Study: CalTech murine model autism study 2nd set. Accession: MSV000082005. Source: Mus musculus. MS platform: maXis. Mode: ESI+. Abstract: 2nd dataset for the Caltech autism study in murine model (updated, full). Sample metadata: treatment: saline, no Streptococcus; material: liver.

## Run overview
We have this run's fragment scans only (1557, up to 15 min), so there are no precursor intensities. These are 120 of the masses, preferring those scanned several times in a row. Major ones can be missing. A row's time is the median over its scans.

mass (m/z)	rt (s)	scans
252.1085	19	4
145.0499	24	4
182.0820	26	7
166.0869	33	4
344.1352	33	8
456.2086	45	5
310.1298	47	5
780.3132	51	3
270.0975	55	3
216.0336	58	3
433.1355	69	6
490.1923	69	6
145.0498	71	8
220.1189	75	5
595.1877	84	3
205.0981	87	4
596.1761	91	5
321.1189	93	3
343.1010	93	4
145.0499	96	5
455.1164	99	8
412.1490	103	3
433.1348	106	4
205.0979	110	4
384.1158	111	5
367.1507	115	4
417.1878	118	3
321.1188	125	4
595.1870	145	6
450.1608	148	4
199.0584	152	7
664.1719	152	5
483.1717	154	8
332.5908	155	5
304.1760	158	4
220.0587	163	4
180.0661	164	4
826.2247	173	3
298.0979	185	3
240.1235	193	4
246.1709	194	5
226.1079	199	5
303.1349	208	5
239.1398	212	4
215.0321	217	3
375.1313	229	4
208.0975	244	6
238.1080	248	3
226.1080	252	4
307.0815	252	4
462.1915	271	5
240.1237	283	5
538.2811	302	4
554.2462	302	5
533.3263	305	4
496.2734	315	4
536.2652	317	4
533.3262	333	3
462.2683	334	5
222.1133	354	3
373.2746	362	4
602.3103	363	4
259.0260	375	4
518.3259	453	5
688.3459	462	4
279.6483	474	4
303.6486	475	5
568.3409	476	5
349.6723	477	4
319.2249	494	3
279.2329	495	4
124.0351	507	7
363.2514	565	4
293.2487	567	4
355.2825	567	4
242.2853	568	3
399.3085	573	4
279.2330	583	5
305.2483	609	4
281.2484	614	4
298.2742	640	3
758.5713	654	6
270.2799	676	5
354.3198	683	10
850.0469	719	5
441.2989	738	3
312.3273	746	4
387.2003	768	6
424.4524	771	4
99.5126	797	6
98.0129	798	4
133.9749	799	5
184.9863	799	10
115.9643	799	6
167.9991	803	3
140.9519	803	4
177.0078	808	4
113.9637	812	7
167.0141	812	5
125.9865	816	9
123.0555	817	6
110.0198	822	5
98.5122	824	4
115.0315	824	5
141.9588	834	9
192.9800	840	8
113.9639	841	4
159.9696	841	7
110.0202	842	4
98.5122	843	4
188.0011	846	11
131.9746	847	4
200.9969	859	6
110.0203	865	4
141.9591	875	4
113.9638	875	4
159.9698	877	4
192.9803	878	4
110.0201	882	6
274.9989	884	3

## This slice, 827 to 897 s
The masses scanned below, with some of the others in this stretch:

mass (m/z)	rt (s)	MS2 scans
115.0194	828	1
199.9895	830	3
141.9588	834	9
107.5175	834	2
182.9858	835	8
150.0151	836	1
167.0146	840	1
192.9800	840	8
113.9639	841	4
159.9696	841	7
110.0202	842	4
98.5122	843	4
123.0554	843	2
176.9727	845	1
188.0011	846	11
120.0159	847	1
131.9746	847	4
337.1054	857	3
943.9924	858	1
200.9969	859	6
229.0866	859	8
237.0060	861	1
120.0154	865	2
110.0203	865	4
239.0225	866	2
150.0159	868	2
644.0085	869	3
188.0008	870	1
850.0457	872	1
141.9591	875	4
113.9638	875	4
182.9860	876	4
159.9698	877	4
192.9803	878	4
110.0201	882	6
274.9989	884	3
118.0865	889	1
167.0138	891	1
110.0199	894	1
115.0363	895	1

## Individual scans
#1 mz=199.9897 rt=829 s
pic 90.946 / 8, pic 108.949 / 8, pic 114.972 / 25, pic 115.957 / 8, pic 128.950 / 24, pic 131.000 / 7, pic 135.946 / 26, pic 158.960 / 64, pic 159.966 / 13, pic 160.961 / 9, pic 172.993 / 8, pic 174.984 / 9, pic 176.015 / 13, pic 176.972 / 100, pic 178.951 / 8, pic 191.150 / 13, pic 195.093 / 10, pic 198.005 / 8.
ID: Reads as inorganic or metal-containing ion. This scan alone may not settle the call.

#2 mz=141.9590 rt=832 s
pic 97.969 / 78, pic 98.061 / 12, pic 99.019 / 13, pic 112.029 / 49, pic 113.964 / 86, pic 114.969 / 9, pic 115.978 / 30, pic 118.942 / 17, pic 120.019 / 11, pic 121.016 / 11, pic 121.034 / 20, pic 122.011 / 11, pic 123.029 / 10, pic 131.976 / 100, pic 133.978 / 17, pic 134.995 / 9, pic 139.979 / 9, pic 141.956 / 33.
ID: Reads as inorganic or metal-containing ion.

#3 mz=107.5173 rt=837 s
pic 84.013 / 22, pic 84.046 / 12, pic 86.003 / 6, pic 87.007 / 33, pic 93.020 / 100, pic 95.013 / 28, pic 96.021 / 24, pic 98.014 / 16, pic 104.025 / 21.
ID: No formula scored well. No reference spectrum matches.

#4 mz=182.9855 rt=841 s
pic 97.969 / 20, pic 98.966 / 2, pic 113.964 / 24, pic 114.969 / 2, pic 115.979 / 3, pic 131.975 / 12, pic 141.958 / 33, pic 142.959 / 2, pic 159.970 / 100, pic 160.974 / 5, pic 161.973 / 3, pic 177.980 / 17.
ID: Reads as inorganic or metal-containing ion.

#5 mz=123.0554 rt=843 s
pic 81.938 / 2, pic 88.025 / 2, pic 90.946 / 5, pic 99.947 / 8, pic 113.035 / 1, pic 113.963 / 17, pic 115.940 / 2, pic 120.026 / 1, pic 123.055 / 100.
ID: Tentative composition C6H7N2O+.

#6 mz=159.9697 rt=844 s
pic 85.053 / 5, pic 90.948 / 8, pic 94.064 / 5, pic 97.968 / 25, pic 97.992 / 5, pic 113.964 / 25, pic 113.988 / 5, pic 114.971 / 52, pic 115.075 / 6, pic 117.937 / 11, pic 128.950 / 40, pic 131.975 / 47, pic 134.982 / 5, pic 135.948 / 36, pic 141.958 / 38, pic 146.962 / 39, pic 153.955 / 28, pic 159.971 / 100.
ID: Reads as inorganic or metal-containing ion.

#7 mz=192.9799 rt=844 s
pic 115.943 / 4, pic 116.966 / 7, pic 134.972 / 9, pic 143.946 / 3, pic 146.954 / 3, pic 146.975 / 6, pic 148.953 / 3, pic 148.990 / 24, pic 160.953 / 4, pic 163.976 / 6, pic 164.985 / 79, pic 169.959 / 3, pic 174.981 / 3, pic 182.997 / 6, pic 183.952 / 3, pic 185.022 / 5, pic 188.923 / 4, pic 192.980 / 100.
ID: Reads as inorganic or metal-containing ion. This scan alone may not settle the call.

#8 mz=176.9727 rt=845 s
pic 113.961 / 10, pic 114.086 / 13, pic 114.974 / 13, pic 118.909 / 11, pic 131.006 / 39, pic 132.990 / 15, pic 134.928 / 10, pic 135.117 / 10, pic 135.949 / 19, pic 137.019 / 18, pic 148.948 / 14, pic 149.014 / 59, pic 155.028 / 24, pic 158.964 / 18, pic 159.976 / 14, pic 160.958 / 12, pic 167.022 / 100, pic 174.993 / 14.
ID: Tentative composition CH7O6P2+. This scan alone may not settle the call. Some main peaks are unassigned, so the spectrum may be mixed.

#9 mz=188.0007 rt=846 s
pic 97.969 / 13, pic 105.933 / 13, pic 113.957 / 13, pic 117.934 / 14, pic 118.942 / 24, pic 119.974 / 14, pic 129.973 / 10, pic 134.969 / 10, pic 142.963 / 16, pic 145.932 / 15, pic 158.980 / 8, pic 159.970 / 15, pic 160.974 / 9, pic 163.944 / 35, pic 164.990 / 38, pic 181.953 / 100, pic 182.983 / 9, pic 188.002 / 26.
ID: Reads as inorganic or metal-containing ion. This scan alone may not settle the call.

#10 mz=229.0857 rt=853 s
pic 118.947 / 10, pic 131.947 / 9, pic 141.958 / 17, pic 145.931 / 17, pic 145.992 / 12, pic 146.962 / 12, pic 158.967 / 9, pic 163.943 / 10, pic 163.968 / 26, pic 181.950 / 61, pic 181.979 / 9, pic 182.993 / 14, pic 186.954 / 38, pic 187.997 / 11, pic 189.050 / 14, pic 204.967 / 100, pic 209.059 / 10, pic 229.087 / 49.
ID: Tentative composition C14H13O3+. Some main peaks are unassigned, so the spectrum may be mixed.

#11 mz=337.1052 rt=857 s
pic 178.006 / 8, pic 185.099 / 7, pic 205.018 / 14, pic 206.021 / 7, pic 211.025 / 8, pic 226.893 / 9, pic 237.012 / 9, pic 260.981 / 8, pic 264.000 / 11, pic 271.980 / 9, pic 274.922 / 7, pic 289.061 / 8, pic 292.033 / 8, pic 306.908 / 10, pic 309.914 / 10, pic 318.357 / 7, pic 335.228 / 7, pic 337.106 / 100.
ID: Tentative composition C18H18NaO5+. This scan alone may not settle the call.

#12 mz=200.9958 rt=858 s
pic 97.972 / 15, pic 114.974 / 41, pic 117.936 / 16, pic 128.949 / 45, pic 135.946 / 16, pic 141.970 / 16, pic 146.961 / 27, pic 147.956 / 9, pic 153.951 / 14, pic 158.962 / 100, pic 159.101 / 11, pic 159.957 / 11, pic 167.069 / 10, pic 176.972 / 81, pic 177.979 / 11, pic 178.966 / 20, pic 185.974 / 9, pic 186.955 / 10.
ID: Reads as inorganic or metal-containing ion. This scan alone may not settle the call.

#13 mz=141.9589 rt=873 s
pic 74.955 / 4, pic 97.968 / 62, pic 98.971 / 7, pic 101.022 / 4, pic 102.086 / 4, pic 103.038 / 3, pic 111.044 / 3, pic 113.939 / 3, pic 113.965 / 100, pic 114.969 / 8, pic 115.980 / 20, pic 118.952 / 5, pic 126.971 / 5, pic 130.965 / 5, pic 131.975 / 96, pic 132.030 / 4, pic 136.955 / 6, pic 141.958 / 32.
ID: Reads as inorganic or metal-containing ion.

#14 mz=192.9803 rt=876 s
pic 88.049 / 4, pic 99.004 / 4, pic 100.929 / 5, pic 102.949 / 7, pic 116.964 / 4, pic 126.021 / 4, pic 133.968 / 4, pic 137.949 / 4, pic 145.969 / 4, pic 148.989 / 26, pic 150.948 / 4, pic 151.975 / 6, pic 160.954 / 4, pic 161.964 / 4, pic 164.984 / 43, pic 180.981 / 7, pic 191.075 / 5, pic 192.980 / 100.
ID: Tentative composition C5H5O6S+. This scan alone may not settle the call.

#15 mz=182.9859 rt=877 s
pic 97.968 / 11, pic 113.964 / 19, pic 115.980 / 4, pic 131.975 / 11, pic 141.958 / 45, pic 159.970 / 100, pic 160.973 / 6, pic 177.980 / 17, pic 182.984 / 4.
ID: Reads as inorganic or metal-containing ion.

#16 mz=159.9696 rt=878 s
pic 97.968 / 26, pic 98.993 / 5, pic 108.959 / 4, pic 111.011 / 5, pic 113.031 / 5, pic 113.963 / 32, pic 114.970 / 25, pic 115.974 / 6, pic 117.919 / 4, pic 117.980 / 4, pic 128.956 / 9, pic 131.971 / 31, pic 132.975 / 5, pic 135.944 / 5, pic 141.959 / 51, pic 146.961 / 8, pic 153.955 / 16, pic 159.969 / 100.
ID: Reads as inorganic or metal-containing ion.

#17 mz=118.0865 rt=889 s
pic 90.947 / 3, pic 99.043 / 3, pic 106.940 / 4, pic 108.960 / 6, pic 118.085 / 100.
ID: Composition C5H12NO2+; not identified further.

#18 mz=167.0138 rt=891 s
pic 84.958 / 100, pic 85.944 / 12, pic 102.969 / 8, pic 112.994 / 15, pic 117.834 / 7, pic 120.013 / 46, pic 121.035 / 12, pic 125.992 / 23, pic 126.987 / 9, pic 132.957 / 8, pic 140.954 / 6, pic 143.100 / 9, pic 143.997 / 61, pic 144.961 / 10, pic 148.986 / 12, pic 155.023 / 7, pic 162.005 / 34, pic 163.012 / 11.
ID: Likely calcium adduct ion: CaC5H7N2O2+. This scan alone may not settle the call.

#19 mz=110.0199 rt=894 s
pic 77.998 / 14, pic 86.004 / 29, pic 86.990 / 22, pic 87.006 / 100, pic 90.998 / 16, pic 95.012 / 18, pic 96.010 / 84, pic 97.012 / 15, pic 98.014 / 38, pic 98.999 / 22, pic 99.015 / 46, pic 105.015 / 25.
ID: Reads as inorganic or metal-containing ion.

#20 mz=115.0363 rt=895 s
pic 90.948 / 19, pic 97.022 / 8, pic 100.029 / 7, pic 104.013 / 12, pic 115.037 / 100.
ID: Reads as inorganic or metal-containing ion. This scan alone may not settle the call.

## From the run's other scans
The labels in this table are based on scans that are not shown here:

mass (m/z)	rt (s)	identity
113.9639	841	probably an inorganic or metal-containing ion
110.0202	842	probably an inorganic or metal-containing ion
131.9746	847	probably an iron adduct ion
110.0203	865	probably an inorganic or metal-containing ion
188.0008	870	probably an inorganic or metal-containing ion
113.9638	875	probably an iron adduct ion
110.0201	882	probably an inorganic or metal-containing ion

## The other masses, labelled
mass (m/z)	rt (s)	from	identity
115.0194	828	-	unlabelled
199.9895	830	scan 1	probably an inorganic or metal-containing ion
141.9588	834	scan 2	probably an inorganic or metal-containing ion
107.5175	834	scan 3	unlabelled
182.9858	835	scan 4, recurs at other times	probably an inorganic or metal-containing ion (perhaps background, or a peak's tail)
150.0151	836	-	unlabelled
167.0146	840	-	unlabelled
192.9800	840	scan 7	probably an inorganic or metal-containing ion
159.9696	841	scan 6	probably an inorganic or metal-containing ion
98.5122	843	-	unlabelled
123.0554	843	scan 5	tentatively C6H7N2O+
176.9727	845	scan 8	tentatively CH7O6P2+ (the spectrum may be mixed)
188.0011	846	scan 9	probably an inorganic or metal-containing ion
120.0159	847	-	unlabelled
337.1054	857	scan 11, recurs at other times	tentatively C18H18NaO5+ (perhaps background, or a peak's tail)
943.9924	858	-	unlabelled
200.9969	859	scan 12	probably an inorganic or metal-containing ion
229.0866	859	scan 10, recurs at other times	tentatively C14H13O3+ (the spectrum may be mixed) (perhaps background, or a peak's tail)
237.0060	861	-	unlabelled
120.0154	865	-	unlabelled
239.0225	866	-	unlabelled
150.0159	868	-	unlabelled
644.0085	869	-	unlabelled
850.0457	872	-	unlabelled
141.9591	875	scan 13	probably an inorganic or metal-containing ion
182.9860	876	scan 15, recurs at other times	probably an inorganic or metal-containing ion (perhaps background, or a peak's tail)
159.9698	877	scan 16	probably an inorganic or metal-containing ion
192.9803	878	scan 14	tentatively C5H5O6S+
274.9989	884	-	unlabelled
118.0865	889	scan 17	probably C5H12NO2+
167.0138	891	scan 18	probably a calcium adduct ion
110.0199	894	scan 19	probably an inorganic or metal-containing ion
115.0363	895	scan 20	probably an inorganic or metal-containing ion